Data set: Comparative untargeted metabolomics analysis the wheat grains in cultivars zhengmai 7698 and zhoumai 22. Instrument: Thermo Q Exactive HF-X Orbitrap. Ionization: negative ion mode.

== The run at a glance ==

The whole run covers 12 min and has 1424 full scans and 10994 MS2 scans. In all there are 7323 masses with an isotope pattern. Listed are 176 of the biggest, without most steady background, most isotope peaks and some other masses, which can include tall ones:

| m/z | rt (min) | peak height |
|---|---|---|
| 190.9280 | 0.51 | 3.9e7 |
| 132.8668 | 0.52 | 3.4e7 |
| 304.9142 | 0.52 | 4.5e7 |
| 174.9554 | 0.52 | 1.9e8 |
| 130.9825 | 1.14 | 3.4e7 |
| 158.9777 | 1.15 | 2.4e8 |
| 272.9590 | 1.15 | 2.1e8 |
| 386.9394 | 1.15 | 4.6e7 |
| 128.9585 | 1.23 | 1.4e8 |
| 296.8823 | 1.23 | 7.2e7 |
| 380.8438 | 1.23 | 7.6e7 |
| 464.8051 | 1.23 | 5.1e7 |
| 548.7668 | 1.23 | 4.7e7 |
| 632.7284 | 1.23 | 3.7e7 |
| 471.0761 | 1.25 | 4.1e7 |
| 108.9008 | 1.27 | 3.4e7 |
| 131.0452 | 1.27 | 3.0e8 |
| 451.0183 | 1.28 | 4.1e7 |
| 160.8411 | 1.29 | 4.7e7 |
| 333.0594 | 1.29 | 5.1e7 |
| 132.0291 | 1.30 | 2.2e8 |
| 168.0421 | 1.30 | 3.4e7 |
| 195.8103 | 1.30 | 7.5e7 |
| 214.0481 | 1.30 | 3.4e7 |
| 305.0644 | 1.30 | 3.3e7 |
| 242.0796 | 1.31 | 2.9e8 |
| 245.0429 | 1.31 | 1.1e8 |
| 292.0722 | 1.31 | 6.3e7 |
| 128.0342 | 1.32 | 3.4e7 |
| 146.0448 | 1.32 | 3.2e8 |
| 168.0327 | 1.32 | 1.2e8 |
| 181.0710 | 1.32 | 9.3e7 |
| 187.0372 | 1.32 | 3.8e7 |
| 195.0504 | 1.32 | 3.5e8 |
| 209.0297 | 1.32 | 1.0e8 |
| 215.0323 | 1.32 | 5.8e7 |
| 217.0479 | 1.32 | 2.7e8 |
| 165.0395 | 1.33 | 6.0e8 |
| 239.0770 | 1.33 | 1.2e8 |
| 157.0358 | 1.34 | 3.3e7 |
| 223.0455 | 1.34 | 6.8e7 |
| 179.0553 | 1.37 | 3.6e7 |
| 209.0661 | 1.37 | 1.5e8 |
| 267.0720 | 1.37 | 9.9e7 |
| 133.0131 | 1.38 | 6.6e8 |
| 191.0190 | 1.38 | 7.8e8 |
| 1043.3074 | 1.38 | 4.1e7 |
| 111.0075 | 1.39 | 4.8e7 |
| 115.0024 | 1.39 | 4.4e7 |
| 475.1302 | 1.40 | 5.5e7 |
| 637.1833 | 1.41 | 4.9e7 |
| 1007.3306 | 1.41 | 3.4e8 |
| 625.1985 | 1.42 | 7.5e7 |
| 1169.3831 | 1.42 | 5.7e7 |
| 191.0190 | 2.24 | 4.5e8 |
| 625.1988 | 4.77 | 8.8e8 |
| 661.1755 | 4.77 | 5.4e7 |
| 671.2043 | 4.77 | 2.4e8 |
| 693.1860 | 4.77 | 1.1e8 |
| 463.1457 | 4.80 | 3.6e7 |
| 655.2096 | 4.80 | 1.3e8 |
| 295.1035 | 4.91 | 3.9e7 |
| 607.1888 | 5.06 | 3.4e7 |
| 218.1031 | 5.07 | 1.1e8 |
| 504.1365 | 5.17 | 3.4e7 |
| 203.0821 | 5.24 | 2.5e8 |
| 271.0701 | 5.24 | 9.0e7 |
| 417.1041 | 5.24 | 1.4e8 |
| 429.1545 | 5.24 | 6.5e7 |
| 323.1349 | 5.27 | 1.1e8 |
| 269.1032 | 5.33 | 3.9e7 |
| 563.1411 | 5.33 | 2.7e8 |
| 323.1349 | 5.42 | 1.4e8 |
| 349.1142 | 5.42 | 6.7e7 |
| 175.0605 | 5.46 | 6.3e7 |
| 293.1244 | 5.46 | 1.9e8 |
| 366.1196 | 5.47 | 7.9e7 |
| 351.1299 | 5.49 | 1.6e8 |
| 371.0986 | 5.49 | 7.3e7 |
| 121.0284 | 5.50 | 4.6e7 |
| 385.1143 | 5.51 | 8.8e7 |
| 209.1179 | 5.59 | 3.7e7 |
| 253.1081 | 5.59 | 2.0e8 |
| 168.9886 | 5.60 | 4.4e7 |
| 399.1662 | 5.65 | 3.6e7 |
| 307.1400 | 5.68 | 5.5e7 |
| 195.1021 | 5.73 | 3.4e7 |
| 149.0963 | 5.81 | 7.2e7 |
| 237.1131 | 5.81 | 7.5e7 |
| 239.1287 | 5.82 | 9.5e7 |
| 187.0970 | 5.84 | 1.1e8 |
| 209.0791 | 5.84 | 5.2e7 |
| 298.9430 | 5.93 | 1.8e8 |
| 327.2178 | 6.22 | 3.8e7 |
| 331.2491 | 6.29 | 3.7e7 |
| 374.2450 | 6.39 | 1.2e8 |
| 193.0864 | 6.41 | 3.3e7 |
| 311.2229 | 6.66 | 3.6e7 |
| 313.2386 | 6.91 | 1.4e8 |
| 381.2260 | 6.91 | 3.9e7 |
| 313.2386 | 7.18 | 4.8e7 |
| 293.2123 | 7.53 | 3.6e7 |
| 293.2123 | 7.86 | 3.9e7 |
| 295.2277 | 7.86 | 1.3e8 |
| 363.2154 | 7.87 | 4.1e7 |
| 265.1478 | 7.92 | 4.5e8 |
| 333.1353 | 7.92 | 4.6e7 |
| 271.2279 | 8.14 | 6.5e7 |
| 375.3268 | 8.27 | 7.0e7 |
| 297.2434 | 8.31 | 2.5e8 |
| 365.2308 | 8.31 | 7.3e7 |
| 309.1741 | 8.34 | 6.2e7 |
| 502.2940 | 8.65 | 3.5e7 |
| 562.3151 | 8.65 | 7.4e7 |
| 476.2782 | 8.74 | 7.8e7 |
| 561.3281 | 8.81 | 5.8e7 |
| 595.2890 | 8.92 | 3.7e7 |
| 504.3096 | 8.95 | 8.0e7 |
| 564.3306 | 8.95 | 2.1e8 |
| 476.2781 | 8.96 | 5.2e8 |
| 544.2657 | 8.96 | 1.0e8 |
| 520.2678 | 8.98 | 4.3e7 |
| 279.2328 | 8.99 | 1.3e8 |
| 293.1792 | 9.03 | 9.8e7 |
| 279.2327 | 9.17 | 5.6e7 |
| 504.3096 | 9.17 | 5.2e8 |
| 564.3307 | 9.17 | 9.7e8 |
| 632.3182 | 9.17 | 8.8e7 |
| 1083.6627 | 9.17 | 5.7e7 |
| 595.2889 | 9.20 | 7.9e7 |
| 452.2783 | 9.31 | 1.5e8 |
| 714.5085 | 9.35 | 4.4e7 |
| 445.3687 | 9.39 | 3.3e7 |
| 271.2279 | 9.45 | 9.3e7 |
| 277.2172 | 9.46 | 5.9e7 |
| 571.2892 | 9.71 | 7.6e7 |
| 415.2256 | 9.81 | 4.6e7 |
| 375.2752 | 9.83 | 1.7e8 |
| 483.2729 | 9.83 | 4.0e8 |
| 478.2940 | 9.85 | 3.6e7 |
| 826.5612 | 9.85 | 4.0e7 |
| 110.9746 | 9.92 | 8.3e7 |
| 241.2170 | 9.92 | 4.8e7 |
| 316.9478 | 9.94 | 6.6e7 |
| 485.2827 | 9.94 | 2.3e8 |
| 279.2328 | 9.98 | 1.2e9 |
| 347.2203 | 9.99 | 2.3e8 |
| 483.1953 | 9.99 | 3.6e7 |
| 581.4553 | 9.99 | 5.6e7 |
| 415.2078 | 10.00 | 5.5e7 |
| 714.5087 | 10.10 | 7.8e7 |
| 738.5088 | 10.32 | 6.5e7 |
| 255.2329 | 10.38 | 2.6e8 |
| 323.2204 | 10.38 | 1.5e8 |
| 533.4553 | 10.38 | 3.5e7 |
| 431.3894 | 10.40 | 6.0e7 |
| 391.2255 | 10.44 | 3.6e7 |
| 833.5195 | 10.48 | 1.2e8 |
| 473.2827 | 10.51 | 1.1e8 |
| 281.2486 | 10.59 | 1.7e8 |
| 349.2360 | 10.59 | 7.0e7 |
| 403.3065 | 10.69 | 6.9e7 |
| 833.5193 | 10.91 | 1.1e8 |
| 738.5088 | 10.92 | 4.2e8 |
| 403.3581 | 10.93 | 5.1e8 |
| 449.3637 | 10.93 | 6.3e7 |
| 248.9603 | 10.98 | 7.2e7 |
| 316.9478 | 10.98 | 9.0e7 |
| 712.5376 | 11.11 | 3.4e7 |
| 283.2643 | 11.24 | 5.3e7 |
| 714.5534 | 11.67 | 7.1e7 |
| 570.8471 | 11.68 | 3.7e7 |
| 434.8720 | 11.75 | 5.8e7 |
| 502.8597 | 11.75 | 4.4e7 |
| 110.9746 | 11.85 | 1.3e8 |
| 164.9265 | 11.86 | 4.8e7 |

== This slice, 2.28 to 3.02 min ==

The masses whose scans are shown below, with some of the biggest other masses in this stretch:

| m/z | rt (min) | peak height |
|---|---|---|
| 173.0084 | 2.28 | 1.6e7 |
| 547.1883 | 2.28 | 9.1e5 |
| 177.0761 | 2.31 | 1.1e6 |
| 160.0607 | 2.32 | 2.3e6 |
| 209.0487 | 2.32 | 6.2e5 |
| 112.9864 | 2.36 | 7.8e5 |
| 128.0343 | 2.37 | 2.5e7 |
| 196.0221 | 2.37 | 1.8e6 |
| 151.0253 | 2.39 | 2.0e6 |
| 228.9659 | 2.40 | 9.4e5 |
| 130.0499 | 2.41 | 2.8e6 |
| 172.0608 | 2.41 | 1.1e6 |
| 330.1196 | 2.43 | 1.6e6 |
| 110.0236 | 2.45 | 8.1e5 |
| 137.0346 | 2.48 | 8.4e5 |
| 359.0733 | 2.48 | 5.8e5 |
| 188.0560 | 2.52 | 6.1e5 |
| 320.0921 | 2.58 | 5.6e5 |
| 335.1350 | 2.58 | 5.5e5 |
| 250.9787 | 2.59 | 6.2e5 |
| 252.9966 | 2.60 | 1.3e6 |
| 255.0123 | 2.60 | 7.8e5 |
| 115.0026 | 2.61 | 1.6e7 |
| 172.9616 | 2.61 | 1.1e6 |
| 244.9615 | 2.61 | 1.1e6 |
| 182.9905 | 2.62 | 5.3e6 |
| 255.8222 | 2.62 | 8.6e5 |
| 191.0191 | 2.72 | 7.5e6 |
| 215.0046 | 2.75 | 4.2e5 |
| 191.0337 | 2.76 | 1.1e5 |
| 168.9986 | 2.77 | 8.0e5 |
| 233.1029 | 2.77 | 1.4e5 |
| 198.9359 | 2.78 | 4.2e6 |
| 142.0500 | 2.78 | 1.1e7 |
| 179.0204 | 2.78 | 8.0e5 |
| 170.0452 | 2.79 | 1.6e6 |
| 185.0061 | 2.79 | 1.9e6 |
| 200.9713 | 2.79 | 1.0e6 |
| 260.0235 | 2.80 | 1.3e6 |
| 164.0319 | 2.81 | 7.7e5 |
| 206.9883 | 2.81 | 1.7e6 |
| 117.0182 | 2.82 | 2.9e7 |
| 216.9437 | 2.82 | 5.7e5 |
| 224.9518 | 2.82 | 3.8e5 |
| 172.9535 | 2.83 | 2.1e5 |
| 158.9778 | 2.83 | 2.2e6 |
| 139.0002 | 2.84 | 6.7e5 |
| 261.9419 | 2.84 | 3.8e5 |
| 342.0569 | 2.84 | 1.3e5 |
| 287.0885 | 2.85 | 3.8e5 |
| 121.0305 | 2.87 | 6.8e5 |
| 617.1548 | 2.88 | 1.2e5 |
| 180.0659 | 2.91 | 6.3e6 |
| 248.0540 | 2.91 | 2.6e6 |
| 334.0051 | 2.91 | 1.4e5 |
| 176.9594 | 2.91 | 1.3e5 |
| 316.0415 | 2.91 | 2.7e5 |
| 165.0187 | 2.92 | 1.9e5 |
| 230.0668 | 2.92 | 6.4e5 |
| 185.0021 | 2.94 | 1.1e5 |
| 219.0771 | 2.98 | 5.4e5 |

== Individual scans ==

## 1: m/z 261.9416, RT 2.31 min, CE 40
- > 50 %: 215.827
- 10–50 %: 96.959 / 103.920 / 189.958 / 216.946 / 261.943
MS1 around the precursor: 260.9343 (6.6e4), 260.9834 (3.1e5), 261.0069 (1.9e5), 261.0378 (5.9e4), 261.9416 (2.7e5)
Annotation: Likely inorganic or metal-containing ion.

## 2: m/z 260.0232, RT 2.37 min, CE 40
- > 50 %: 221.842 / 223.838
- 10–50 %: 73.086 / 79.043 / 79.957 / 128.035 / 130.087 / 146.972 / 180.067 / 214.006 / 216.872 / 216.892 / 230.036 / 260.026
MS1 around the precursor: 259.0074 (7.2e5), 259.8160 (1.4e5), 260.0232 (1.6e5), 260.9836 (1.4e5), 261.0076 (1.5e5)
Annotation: Tentative composition C9H10NO6S-. Much of the strong signal is not assigned to this ion. The spectrum may be mixed.

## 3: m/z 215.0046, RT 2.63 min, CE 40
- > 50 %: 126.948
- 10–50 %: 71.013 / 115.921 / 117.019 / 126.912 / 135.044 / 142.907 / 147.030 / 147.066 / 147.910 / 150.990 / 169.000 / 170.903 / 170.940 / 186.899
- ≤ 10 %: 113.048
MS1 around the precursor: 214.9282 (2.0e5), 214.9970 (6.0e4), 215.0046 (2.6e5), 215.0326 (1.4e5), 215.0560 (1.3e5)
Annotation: Unassigned. The spectrum may be mixed.

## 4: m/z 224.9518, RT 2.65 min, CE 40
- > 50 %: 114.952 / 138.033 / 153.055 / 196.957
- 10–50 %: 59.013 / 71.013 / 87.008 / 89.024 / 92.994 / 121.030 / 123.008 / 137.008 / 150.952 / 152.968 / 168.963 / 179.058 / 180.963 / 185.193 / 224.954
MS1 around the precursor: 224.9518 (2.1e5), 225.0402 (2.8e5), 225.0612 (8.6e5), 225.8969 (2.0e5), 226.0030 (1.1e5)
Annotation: Not annotated. The spectrum may be mixed.

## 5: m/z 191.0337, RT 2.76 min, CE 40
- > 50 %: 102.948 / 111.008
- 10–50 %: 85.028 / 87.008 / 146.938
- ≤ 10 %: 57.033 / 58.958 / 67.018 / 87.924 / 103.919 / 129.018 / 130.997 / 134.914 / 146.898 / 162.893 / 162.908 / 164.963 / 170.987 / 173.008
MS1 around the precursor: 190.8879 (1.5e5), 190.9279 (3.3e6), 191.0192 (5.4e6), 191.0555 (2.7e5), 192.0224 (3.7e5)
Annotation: Likely inorganic or metal-containing ion. The spectrum may be mixed.

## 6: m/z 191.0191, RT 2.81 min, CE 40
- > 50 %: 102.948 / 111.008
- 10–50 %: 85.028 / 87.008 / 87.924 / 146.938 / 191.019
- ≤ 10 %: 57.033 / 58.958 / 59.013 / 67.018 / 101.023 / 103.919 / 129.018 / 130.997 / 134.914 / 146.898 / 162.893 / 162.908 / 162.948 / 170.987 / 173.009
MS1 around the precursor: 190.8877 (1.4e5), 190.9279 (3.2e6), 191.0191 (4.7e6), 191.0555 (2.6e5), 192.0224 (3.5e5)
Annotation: Likely Citric acid, O=C(O)CC(O)(CC(=O)O)C(=O)O (C6H8O7, [M-H]-).
Possible structures for C6H8O7 [M-H]- (probability):
  76% Citric acid, O=C(O)CC(O)(CC(=O)O)C(=O)O
  24% not listed
Fragment ions:
  191.019 precursor
  129.018 C5H5O4-
  111.008 C5H3O3-
  87.008 C3H3O3-
  85.028 C4H5O2-
  57.033 C3H5O-

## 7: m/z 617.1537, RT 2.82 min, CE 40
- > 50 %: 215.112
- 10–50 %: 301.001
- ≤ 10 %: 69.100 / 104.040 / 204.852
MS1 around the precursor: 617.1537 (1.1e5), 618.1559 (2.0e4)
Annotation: Candidate ion formulas, none certain: C37H24F3N2O2S- 0.22.

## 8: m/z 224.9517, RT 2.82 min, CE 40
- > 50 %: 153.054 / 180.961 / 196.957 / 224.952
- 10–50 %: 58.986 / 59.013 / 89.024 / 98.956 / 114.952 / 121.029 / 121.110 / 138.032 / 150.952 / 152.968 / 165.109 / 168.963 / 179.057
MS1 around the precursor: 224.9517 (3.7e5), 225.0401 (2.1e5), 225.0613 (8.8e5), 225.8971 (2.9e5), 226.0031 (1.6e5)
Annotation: Mass differences fit CO2 to 180.961. The spectrum may be mixed.

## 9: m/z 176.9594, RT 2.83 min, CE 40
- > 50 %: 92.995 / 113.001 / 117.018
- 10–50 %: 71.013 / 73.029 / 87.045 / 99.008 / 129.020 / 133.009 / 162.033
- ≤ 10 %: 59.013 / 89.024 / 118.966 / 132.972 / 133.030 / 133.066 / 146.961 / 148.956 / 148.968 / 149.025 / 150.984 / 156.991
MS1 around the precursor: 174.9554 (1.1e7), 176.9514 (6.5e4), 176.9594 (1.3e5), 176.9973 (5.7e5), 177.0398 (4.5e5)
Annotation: Not annotated. The spectrum may be mixed.

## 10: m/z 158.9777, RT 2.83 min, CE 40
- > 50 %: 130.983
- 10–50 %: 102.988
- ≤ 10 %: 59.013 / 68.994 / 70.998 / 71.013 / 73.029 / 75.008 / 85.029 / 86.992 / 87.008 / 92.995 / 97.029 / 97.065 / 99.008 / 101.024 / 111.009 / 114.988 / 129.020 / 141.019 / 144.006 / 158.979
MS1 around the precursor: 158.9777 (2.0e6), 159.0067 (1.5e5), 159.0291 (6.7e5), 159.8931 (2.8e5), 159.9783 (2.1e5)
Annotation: Likely magnesium adduct ion: MgC3H3O6-.

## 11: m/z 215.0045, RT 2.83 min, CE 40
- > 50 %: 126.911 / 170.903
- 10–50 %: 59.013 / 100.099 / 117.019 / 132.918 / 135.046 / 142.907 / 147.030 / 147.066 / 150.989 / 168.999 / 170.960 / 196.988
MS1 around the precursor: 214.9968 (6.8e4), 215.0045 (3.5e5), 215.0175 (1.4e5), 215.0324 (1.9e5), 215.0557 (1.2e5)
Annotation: Mass differences fit SO3 to 135.046. The spectrum may be mixed.

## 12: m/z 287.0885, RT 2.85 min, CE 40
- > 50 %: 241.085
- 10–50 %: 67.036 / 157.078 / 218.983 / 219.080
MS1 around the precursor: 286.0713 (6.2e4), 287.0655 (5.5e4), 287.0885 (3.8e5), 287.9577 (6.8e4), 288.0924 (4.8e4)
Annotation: Tentative composition C11H15N2O7-. This scan alone may not settle the call.

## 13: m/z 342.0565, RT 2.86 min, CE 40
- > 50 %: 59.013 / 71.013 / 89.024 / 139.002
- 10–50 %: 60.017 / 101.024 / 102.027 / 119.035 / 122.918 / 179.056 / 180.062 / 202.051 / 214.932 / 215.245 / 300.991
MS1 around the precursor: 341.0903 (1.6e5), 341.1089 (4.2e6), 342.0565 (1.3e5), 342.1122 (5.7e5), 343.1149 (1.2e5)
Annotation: Not annotated. The spectrum may be mixed.

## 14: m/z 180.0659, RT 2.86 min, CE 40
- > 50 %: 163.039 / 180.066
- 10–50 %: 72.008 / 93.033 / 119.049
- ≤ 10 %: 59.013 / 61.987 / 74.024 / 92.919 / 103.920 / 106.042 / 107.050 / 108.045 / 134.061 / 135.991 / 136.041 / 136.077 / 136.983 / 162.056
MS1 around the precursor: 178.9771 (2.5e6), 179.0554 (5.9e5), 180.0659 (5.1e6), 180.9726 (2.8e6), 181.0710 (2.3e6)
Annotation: C9H11NO3, seen as [M-H]-. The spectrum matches Tyrosine, NC(Cc1ccc(O)cc1)C(=O)O (MSI level 2). Could also be 3-Hydroxyphenylalanine (NC(Cc1cccc(O)c1)C(=O)O).
Fragment ions:
  180.066 precursor
  163.039 C9H7O3-
  162.056 C9H8NO2-
  136.077 C8H10NO-
  134.061 C8H8NO-
  119.049 C8H7O-
  107.050 C7H7O-
  93.033 C6H5O-
  74.024 C2H4NO2-
  72.008 C2H2NO2-

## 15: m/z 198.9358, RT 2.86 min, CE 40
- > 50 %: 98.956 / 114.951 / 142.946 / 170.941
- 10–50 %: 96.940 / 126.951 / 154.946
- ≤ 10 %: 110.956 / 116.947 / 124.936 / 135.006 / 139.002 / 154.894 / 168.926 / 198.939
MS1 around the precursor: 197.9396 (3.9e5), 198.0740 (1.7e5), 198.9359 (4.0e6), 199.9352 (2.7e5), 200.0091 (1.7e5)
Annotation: Likely inorganic or metal-containing ion.

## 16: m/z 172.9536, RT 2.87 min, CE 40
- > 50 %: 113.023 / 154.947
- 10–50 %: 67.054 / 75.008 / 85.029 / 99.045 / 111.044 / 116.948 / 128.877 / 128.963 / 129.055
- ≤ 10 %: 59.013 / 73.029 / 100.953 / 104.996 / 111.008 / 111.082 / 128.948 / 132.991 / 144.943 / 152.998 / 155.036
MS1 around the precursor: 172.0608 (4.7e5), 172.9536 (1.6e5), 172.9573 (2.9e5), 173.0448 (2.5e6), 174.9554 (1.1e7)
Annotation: Unassigned. The spectrum may be mixed.

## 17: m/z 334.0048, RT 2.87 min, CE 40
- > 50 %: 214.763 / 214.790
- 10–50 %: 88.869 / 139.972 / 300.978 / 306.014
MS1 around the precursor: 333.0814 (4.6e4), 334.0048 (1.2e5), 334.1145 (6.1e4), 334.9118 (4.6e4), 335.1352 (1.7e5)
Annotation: Likely inorganic or metal-containing ion.

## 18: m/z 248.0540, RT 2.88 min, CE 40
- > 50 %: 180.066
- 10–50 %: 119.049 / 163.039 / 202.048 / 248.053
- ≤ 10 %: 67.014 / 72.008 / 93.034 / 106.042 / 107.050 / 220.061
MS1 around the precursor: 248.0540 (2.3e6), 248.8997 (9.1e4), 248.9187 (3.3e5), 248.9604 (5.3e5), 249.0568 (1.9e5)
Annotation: Comes out with scan 14, and together they fit one molecule, C9H11NO3, as [M-H]- there and [M-H+HCOONa]- here. That would make the ion C10H11NNaO5-.
Fragment ions:
  248.053 precursor
  202.048 C9H9NNaO3-
  180.066 C9H10NO3-
  163.039 C9H7O3-
  119.049 C8H7O-
  93.034 C6H5O-
  72.008 C2H2NO2-

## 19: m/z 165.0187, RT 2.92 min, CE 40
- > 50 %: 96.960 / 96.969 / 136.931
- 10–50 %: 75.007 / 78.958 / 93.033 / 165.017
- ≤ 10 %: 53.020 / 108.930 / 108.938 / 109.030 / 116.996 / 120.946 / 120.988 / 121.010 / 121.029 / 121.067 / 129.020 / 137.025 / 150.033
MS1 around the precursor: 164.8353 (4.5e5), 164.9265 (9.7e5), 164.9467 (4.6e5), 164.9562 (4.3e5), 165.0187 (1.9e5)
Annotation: Tentative composition C8H5O4-. Much of the strong signal is not assigned to this ion. The spectrum may be mixed.

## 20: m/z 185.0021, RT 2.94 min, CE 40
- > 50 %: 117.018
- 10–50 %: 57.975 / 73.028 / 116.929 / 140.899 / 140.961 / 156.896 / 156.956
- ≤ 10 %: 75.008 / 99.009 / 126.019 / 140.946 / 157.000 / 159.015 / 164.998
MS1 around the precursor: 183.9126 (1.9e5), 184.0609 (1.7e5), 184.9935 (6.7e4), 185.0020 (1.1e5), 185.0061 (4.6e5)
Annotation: Unassigned. The spectrum may be mixed.

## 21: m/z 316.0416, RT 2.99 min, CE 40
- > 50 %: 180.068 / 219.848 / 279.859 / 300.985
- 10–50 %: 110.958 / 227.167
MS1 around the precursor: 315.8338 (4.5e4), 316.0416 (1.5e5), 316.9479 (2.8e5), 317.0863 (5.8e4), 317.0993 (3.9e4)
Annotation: Likely inorganic or metal-containing ion.

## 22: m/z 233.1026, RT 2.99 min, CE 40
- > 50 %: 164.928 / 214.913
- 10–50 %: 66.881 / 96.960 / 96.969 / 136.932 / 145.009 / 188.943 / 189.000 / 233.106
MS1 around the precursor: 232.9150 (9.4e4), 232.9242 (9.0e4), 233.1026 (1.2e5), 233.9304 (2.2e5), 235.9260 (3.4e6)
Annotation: Likely inorganic or metal-containing ion. This scan alone may not settle the call. The spectrum may be mixed.

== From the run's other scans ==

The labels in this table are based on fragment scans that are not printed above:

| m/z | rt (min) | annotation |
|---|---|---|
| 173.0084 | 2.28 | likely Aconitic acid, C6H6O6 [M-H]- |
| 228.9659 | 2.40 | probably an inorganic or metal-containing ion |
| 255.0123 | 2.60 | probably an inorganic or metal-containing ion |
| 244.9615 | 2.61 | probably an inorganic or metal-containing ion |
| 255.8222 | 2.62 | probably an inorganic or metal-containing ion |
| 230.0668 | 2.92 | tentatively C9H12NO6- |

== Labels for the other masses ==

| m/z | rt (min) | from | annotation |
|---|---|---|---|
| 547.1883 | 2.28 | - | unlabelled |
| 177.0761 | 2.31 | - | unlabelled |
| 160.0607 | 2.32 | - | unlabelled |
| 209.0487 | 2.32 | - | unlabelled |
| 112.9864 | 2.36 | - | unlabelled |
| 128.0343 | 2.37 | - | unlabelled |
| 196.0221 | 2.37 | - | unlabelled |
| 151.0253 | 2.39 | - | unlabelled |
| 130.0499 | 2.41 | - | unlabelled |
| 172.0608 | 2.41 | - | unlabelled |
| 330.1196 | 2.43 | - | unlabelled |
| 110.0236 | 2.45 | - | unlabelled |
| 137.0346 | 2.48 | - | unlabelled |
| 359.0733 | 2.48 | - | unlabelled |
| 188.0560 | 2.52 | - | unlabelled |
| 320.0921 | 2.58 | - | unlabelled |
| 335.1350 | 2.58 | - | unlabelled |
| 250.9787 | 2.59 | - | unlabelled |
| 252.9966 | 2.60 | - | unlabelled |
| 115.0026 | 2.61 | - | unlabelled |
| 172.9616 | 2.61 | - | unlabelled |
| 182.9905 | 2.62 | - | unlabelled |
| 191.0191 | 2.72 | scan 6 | likely Citric acid, C6H8O7 [M-H]- |
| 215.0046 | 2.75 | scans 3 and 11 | unlabelled |
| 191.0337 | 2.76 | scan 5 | probably an inorganic or metal-containing ion |
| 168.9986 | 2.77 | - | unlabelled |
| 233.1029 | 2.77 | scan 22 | probably an inorganic or metal-containing ion |
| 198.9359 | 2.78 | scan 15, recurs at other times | probably an inorganic or metal-containing ion (perhaps background, or a peak's tail) |
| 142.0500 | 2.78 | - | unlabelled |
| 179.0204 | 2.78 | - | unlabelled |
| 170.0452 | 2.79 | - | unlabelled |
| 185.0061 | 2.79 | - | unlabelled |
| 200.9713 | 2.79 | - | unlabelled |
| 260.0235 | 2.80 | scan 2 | tentatively C9H10NO6S- (the spectrum may be mixed) |
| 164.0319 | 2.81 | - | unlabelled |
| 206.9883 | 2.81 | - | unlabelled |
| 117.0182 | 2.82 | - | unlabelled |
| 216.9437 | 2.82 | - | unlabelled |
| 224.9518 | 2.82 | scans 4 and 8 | unlabelled |
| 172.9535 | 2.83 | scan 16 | unlabelled |
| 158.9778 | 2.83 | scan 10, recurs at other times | probably a magnesium adduct ion (perhaps background, or a peak's tail) |
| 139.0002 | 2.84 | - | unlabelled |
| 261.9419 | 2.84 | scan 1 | probably an inorganic or metal-containing ion |
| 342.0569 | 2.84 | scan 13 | unlabelled |
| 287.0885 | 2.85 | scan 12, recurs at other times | tentatively C11H15N2O7- (perhaps background, or a peak's tail) |
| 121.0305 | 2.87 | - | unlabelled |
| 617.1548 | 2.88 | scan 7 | unlabelled |
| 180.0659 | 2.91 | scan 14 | putatively Tyrosine or an isomer, C9H11NO3 [M-H]- |
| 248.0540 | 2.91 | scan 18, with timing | probably [M-H+HCOONa]- of the molecule that gives 180.0659 (putatively Tyrosine or an isomer) |
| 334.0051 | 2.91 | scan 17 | probably an inorganic or metal-containing ion |
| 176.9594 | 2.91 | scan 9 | unlabelled |
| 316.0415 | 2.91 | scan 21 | probably an inorganic or metal-containing ion |
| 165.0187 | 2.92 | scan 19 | tentatively C8H5O4- (the spectrum may be mixed) |
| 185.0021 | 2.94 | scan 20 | unlabelled |
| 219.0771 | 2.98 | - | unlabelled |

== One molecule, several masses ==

- At 2.91 min, 2 masses probably come from one molecule, putatively Tyrosine or an isomer (C9H11NO3): 180.0659 [M-H]- and 248.0540 [M-H+HCOONa]-.